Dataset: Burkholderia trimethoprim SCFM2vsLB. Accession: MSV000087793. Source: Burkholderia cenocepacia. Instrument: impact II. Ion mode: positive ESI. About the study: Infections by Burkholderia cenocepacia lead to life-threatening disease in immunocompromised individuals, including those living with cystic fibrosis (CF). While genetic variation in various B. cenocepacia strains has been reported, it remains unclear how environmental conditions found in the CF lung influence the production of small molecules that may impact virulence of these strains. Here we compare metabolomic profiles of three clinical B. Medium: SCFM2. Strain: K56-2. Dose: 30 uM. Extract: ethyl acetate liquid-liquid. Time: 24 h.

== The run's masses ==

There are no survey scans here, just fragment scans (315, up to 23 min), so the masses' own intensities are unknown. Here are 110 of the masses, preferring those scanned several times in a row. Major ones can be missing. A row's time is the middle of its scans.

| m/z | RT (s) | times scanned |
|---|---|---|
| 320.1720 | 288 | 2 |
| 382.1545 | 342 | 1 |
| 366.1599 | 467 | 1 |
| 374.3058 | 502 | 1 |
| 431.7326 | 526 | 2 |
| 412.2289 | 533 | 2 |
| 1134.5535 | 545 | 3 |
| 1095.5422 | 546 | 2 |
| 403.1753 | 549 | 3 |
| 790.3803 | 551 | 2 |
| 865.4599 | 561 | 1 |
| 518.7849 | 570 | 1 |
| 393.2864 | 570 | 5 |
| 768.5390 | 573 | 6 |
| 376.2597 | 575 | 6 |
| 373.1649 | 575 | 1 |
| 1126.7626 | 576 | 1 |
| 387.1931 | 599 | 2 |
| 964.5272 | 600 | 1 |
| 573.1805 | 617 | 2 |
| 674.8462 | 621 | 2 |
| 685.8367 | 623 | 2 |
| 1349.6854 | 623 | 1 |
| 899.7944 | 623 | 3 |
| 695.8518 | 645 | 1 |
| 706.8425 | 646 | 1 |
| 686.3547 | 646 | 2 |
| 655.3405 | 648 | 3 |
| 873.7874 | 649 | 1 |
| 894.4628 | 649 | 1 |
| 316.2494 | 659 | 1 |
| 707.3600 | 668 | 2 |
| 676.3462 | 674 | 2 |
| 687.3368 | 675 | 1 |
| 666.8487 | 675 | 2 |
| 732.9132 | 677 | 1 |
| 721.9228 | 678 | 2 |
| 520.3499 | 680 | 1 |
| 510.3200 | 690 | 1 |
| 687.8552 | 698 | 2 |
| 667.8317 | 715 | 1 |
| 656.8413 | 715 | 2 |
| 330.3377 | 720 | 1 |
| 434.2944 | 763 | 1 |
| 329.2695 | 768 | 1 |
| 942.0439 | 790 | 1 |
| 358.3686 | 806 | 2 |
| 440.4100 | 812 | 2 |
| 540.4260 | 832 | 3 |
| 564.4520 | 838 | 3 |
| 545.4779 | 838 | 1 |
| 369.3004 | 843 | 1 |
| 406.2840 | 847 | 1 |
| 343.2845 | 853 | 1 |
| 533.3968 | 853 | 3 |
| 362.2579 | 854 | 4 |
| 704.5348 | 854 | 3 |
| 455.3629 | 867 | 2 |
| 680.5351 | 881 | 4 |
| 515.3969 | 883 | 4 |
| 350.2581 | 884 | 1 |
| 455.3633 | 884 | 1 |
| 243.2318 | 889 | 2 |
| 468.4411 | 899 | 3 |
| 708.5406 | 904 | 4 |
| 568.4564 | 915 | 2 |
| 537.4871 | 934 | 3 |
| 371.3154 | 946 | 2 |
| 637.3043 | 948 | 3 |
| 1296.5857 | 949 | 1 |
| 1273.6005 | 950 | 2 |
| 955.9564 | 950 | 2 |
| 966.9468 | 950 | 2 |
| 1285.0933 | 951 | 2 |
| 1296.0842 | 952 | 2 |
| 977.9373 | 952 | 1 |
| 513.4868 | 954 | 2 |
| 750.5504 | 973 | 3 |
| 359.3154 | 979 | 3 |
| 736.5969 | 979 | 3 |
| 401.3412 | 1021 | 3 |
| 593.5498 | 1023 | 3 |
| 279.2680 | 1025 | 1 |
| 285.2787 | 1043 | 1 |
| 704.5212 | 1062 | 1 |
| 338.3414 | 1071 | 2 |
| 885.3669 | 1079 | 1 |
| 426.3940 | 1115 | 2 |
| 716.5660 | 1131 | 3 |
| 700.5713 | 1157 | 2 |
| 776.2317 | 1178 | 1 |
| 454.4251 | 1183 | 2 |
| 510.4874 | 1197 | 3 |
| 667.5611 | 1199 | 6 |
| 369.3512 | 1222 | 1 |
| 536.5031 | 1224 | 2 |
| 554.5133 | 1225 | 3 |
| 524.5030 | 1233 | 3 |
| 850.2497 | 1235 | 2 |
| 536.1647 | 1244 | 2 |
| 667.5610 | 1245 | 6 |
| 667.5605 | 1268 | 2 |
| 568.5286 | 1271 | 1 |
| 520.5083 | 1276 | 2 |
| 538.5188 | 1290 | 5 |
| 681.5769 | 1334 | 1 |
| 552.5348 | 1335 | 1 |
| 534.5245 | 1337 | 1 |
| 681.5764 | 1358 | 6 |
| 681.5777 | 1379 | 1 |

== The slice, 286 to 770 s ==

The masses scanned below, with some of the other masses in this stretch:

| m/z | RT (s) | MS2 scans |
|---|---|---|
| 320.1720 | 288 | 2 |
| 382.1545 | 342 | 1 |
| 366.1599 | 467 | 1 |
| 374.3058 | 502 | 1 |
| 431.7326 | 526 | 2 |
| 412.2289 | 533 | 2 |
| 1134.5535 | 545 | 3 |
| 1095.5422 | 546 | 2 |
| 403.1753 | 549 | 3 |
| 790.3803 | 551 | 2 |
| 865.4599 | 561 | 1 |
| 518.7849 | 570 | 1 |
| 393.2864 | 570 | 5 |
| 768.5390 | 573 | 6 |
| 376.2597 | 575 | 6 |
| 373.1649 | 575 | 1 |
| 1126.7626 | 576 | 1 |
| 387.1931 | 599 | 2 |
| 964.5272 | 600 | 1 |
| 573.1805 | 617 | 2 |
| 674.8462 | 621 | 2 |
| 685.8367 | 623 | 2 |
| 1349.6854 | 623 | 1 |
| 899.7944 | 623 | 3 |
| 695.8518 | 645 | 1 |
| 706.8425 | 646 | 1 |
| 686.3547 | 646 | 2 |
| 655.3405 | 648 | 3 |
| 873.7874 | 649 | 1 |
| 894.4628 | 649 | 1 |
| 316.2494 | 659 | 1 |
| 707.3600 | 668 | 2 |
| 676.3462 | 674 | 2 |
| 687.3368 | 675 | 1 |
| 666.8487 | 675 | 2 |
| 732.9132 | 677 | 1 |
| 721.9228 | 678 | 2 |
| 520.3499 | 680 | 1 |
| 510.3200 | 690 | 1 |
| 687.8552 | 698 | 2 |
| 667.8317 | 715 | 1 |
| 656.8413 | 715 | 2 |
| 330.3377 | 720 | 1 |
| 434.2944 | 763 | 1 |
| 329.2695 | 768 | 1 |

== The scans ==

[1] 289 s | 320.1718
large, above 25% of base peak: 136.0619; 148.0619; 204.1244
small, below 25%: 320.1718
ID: Ion C15H22N5O3+, likely [M+H]+ of C15H21N5O3; structure open.
Fragment ions: 136.0619 = C5H6N5+ loss of C10H16O3 | 148.0619 = C6H6N5+ loss of C9H16O3 | 204.1244 = C10H14N5+ loss of C5H8O3 | 320.1718 = precursor

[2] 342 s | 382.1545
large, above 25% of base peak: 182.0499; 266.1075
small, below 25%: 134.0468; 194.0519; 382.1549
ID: Ion formula probably C16H24N5O4S+. Likely class: Purine nucleosides.
Structure candidates for C16H23N5O4S [M+H]+, most likely first: CSc1nc(NCC=C(C)C)c2ncn(C3OC(CO)C(O)C3O)c2n1, p=0.40 | C=C(C)CCC1(n2cnc3c(N)nc(SC)nc32)OC(CO)C(O)C1O, p=0.04 | CSc1nc(NCC=C(C)CO)c2ncn(C3CC(O)C(CO)O3)c2n1 (in silico), p=0.03 | none of these, p=0.53
Fragment ions: 266.1075 = C11H16N5OS+ loss of C5H8O3 | 382.1549 = precursor

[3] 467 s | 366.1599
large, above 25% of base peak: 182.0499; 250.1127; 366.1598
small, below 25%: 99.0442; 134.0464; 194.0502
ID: Ion C16H24N5O3S+, likely [M+H]+ of C16H23N5O3S; structure open. Likely class: Purine nucleosides.
Structure candidates for C16H23N5O3S [M+H]+, most likely first: CSc1nc(NCC=C(C)C)c2ncn(C3CC(O)C(CO)O3)c2n1 (in silico), p=0.19 | none of these, p=0.81
Fragment ions: 134.0464 = C5H4N5+ | 182.0499 = C6H8N5S+ loss of C10H16O3 | 194.0502 = C7H8N5S+ loss of C9H16O3 | 250.1127 = C11H16N5S+ loss of C5H8O3 | 366.1598 = precursor

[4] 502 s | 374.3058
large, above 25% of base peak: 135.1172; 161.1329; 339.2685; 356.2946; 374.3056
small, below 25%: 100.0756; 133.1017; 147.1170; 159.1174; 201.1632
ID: Ion formula C24H40NO2+; adduct and structure open. Likely class: Steroids and steroid derivatives.
Fragment ions: 100.0756 = C5H10NO+ | 133.1017 = C10H13+ | 135.1172 = C10H15+ | 147.1170 = C11H15+ | 159.1174 = C12H15+ | 161.1329 = C12H17+ | 201.1632 = C15H21+ loss of C9H19NO2 | 339.2685 = C24H35O+ loss of H2O + NH3 | 356.2946 = C24H38NO+ loss of H2O | 374.3056 = precursor

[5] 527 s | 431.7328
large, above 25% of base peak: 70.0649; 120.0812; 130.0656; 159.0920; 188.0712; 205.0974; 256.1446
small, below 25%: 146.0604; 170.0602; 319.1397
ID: Fragments with one fitting formula: 130.0656 C9H8N+, 70.0649 C4H8N+. No confident formula. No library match.

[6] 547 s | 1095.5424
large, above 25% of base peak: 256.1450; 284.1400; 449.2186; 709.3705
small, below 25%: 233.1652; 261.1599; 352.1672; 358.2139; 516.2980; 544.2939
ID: Ion C63H71N10O8+, likely [M+H]+ of C63H70N10O8; structure open.
Fragment ions: 233.1652 = C14H21N2O+

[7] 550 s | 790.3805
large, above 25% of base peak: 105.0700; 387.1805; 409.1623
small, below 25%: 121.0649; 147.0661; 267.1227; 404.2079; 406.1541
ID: Ion C44H56NO12+, likely [2M+NH4]+ of C22H26O6; structure open. Another ion of the same compound would help confirm this.
Fragment ions: 105.0700 = C8H9+ | 121.0649 = C8H9O+ | 147.0661 = C6H11O4+ | 267.1227 = C14H19O5+ | 387.1805 = C22H27O6+

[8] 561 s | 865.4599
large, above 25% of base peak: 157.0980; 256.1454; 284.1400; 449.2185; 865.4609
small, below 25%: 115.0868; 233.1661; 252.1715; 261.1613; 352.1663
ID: Ion formula C47H61N8O8+; adduct and structure open. Likely class: Polypeptides.
Fragment ions: 115.0868 = C5H11N2O+ | 157.0980 = C7H13N2O2+ | 233.1661 = C14H21N2O+ | 252.1715 = C13H22N3O2+ | 256.1454 = C15H18N3O+ | 284.1400 = C16H18N3O2+ | 865.4609 = precursor

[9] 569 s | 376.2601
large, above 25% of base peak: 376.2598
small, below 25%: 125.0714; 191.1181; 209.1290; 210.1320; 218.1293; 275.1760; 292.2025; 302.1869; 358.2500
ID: Tentatively CC(C)(C)C(=O)Nc1cc(NC(=O)C(C)(C)C)cc(NC(=O)C(C)(C)C)c1 (C21H33N3O3, [M+H]+).
Structure candidates for C21H33N3O3 [M+H]+, most likely first: CC(C)(C)C(=O)Nc1cc(NC(=O)C(C)(C)C)cc(NC(=O)C(C)(C)C)c1, p=0.69 | none of these, p=0.31
Fragment ions: 125.0714 = C6H9N2O+ | 191.1181 = C11H15N2O+ loss of C10H19NO2 | 209.1290 = C11H17N2O2+ loss of C10H17NO | 218.1293 = C12H16N3O+ loss of C9H18O2 | 275.1760 = C16H23N2O2+ loss of C5H11NO | 292.2025 = C16H26N3O2+ loss of C5H8O | 302.1869 = C17H24N3O2+ loss of C4H10O | 376.2598 = precursor

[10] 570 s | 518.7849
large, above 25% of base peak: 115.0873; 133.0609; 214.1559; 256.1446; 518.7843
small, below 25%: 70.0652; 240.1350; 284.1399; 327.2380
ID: Fragments with one fitting formula: 115.0873 C5H11N2O+, 70.0652 C4H8N+. No confident formula. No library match.

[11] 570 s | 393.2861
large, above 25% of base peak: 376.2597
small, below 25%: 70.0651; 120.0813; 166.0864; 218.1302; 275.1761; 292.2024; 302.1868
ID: Comes out with scan 9, and the two masses fit one molecule, C21H33N3O3, as [M+H]+ there and [M+NH4]+ here. Tentatively CC(C)(C)C(=O)Nc1cc(NC(=O)C(C)(C)C)cc(NC(=O)C(C)(C)C)c1 (C21H33N3O3, [M+NH4]+). Likely class: Benzene and substituted derivatives.
Structure candidates for C21H33N3O3 [M+NH4]+, most likely first: CC(C)(C)C(=O)Nc1cc(NC(=O)C(C)(C)C)cc(NC(=O)C(C)(C)C)c1, p=0.63 | N-[3,5-bis(2-methylbutanoylamino)phenyl]-2-methylbutanamide, CCC(C)C(=O)Nc1cc(NC(=O)C(C)CC)cc(NC(=O)C(C)CC)c1, p=0.05 | none of these, p=0.32
Fragment ions: 70.0651 = C4H8N+ | 120.0813 = C8H10N+ | 275.1761 = C16H23N2O2+ loss of C5H14N2O | 292.2024 = C16H26N3O2+ loss of C5H11NO | 376.2597 = C21H34N3O3+ loss of NH3

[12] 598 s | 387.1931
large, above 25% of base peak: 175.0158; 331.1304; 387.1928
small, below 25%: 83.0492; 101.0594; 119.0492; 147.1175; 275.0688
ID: Ion formula probably C21H27N2O5+. A better scan would help confirm this.
Fragment ions: 83.0492 = C5H7O+ | 119.0492 = C8H7O+ | 275.0688 = C13H11N2O5+ loss of C8H16 | 331.1304 = C17H19N2O5+ loss of C4H8 | 387.1928 = precursor

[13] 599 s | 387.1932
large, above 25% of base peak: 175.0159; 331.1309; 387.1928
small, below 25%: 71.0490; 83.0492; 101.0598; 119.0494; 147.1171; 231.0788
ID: Ion formula probably C21H27N2O5+.
Fragment ions: 83.0492 = C5H7O+ | 101.0598 = C5H9O2+ | 147.1171 = C11H15+ | 231.0788 = C12H11N2O3+ loss of C9H16O2 | 331.1309 = C17H19N2O5+ loss of C4H8 | 387.1928 = precursor

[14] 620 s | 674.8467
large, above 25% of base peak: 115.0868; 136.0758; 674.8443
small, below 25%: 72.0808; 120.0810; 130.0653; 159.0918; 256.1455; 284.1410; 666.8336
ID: Fragments with one fitting formula: 115.0868 C5H11N2O+, 72.0808 C4H10N+. No confident formula. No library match.

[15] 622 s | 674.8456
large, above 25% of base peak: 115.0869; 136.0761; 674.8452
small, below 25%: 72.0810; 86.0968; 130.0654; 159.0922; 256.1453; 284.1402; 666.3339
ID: Fragments with one fitting formula: 115.0869 C5H11N2O+, 86.0968 C5H12N+, 72.0810 C4H10N+. No confident formula. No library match.

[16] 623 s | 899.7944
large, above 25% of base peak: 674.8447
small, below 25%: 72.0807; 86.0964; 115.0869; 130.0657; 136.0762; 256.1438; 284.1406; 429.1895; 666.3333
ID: Fragments with one fitting formula: 115.0869 C5H11N2O+, 72.0807 C4H10N+. No confident formula. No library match.

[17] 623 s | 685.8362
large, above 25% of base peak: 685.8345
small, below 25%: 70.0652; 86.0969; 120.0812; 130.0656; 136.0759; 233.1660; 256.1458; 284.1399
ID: Fragments with one fitting formula: 86.0969 C5H12N+, 70.0652 C4H8N+. No confident formula. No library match.

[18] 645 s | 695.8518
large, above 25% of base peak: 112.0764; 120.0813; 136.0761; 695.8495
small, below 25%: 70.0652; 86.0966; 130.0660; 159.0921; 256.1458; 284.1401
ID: Fragments with one fitting formula: 120.0813 C8H10N+, 86.0966 C5H12N+, 70.0652 C4H8N+. No confident formula. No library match.

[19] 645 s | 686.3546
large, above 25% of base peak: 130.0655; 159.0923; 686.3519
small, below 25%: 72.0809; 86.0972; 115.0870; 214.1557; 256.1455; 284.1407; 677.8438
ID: Fragments with one fitting formula: 115.0870 C5H11N2O+, 86.0972 C5H12N+, 72.0809 C4H10N+. No confident formula. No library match.

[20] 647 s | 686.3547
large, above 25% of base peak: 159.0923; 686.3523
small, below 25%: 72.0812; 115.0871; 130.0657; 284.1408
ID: Fragments with one fitting formula: 115.0871 C5H11N2O+, 72.0812 C4H10N+. No confident formula. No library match.

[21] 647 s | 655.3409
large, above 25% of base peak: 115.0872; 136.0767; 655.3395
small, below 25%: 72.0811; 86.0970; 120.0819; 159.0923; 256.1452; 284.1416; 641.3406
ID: Fragments with one fitting formula: 115.0872 C5H11N2O+, 86.0970 C5H12N+, 72.0811 C4H10N+. Formula candidates: C28H47N8O10+ 0.17. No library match.

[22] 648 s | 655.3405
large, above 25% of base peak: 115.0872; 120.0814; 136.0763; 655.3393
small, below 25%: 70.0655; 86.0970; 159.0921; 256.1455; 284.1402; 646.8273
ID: Fragments with one fitting formula: 115.0872 C5H11N2O+, 86.0970 C5H12N+, 70.0655 C4H8N+. Formula candidates: C28H47N8O10+ 0.10. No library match.

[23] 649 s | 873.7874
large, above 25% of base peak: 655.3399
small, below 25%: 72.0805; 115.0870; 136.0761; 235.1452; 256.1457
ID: Fragments with one fitting formula: 115.0870 C5H11N2O+, 72.0805 C4H10N+. No confident formula. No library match.

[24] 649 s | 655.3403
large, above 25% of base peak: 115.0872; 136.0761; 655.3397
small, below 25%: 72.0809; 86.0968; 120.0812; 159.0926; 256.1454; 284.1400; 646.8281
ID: Fragments with one fitting formula: 115.0872 C5H11N2O+, 86.0968 C5H12N+, 72.0809 C4H10N+. Formula candidates: C28H47N8O10+ 0.15. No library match.

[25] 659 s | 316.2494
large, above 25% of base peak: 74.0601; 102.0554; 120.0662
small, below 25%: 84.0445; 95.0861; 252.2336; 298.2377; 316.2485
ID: Ion formula C17H34NO4+; adduct and structure open. Likely class: Carboxylic acids and derivatives.
Fragment ions: 74.0601 = C3H8NO+ | 84.0445 = C4H6NO+ | 102.0554 = C4H8NO2+ | 120.0662 = C4H10NO3+ loss of C13H24O | 298.2377 = C17H32NO3+ loss of H2O | 316.2485 = precursor

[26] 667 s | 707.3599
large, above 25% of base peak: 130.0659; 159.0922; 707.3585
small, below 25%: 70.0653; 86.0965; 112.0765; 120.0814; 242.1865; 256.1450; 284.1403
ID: Fragments with one fitting formula: 86.0965 C5H12N+, 70.0653 C4H8N+. No confident formula. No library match.

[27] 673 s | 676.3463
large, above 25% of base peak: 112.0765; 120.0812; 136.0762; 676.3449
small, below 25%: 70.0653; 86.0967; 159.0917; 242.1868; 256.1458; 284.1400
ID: Fragments with one fitting formula: 86.0967 C5H12N+, 70.0653 C4H8N+. No confident formula. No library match.

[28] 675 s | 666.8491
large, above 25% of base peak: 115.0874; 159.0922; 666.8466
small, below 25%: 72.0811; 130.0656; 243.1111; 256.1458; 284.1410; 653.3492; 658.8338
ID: Fragments with one fitting formula: 115.0874 C5H11N2O+, 72.0811 C4H10N+. No confident formula. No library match.

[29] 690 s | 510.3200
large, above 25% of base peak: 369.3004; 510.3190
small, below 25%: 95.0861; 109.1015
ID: Ion formula C24H49NO8P+; adduct and structure open. Likely class: Glycerophospholipids.
Fragment ions: 95.0861 = C7H11+ | 109.1015 = C8H13+ | 369.3004 = C22H41O4+ loss of C2H8NO4P | 510.3190 = precursor

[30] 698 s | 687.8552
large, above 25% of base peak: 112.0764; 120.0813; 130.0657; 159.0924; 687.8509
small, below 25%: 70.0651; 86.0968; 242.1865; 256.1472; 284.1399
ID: Fragments with one fitting formula: 130.0657 C9H8N+, 120.0813 C8H10N+, 86.0968 C5H12N+, 70.0651 C4H8N+. No confident formula. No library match.

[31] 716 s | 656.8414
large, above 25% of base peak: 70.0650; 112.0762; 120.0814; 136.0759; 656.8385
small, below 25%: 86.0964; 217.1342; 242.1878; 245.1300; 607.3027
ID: Fragments with one fitting formula: 86.0964 C5H12N+, 70.0650 C4H8N+. No confident formula. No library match.

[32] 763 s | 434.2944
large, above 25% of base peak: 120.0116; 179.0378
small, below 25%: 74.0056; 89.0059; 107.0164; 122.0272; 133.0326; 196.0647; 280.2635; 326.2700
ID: Ion C22H44NO5S+, likely [M+H]+ of C22H43NO5S; structure open.
Structure candidates for C22H43NO5S [M+H]+, most likely first: CCCCCCCCCCCCCCCC(=O)NC(CSCC(O)CO)C(=O)O, p=0.50 | CCCCCCCCCCCCCCCC(=O)NC(CSC(CO)CO)C(=O)O, p=0.09 | none of these, p=0.41
Fragment ions: 74.0056 = C2H4NS+ | 89.0059 = C3H5OS+ | 107.0164 = C3H7O2S+ | 120.0116 = C3H6NO2S+ | 122.0272 = C3H8NO2S+ | 133.0326 = C5H9O2S+ | 179.0378 = C6H11O4S+ | 196.0647 = C6H14NO4S+ | 280.2635 = C18H34NO+ loss of C4H10O4S | 326.2700 = C19H36NO3+ loss of C3H8O2S

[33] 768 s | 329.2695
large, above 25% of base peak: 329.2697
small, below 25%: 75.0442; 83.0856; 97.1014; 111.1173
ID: Ion formula C19H37O4+; adduct and structure open.
Fragment ions: 75.0442 = C3H7O2+ | 83.0856 = C6H11+ | 97.1014 = C7H13+ | 111.1173 = C8H15+ | 329.2697 = precursor

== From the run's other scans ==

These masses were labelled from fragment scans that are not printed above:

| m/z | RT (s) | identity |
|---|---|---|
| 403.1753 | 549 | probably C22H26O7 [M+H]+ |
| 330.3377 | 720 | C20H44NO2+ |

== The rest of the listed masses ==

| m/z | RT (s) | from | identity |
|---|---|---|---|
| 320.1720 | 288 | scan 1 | probably C15H21N5O3 [M+H]+ |
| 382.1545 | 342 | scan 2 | tentatively C16H24N5O4S+ |
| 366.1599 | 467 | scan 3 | probably C16H23N5O3S [M+H]+ |
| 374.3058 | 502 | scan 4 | C24H40NO2+ |
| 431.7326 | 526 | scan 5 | unlabelled |
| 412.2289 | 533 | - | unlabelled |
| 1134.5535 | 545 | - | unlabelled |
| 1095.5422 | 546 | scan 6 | probably C63H70N10O8 [M+H]+ |
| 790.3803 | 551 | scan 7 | probably C22H26O6 [2M+NH4]+ |
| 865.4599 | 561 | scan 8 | C47H61N8O8+ |
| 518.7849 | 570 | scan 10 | unlabelled |
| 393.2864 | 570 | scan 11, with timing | probably [M+NH4]+ of the molecule that gives 376.2597 (C21H33N3O3), usually a lab contaminant |
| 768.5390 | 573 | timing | probably [2M+NH4]+ of the molecule that gives 376.2597 (C21H33N3O3), usually a lab contaminant |
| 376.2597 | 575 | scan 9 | tentatively CC(C)(C)C(=O)Nc1cc(NC(=O)C(C)(C)C)cc(NC(=O)C(C)(C)C)c1, C21H33N3O3 [M+H]+, usually a lab contaminant |
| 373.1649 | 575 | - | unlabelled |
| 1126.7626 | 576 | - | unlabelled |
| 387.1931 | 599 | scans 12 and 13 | tentatively C21H27N2O5+ |
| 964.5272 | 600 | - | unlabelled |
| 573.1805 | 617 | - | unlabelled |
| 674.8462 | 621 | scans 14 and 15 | unlabelled |
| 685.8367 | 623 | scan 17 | unlabelled |
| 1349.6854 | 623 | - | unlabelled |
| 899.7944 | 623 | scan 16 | unlabelled |
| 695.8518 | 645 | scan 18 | unlabelled |
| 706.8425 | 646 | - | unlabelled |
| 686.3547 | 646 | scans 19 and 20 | unlabelled |
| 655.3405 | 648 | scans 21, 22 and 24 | unlabelled |
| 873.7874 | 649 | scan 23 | unlabelled |
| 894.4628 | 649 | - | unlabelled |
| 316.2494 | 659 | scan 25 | C17H34NO4+ |
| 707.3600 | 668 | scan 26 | unlabelled |
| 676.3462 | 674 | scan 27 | unlabelled |
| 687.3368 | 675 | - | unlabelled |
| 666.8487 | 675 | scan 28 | unlabelled |
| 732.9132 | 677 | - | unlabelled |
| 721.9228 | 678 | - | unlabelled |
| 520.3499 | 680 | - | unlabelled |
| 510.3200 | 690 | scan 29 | C24H49NO8P+ |
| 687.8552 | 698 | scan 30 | unlabelled |
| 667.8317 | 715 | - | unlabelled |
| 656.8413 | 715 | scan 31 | unlabelled |
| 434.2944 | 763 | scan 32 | probably C22H43NO5S [M+H]+ |
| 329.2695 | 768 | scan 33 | C19H37O4+ |

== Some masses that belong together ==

- At 575 s, 3 masses probably come from one molecule, tentatively CC(C)(C)C(=O)Nc1cc(NC(=O)C(C)(C)C)cc(NC(=O)C(C)(C)C)c1 (C21H33N3O3), usually a lab contaminant: 376.2597 [M+H]+, 393.2864 [M+NH4]+ and 768.5390 [2M+NH4]+.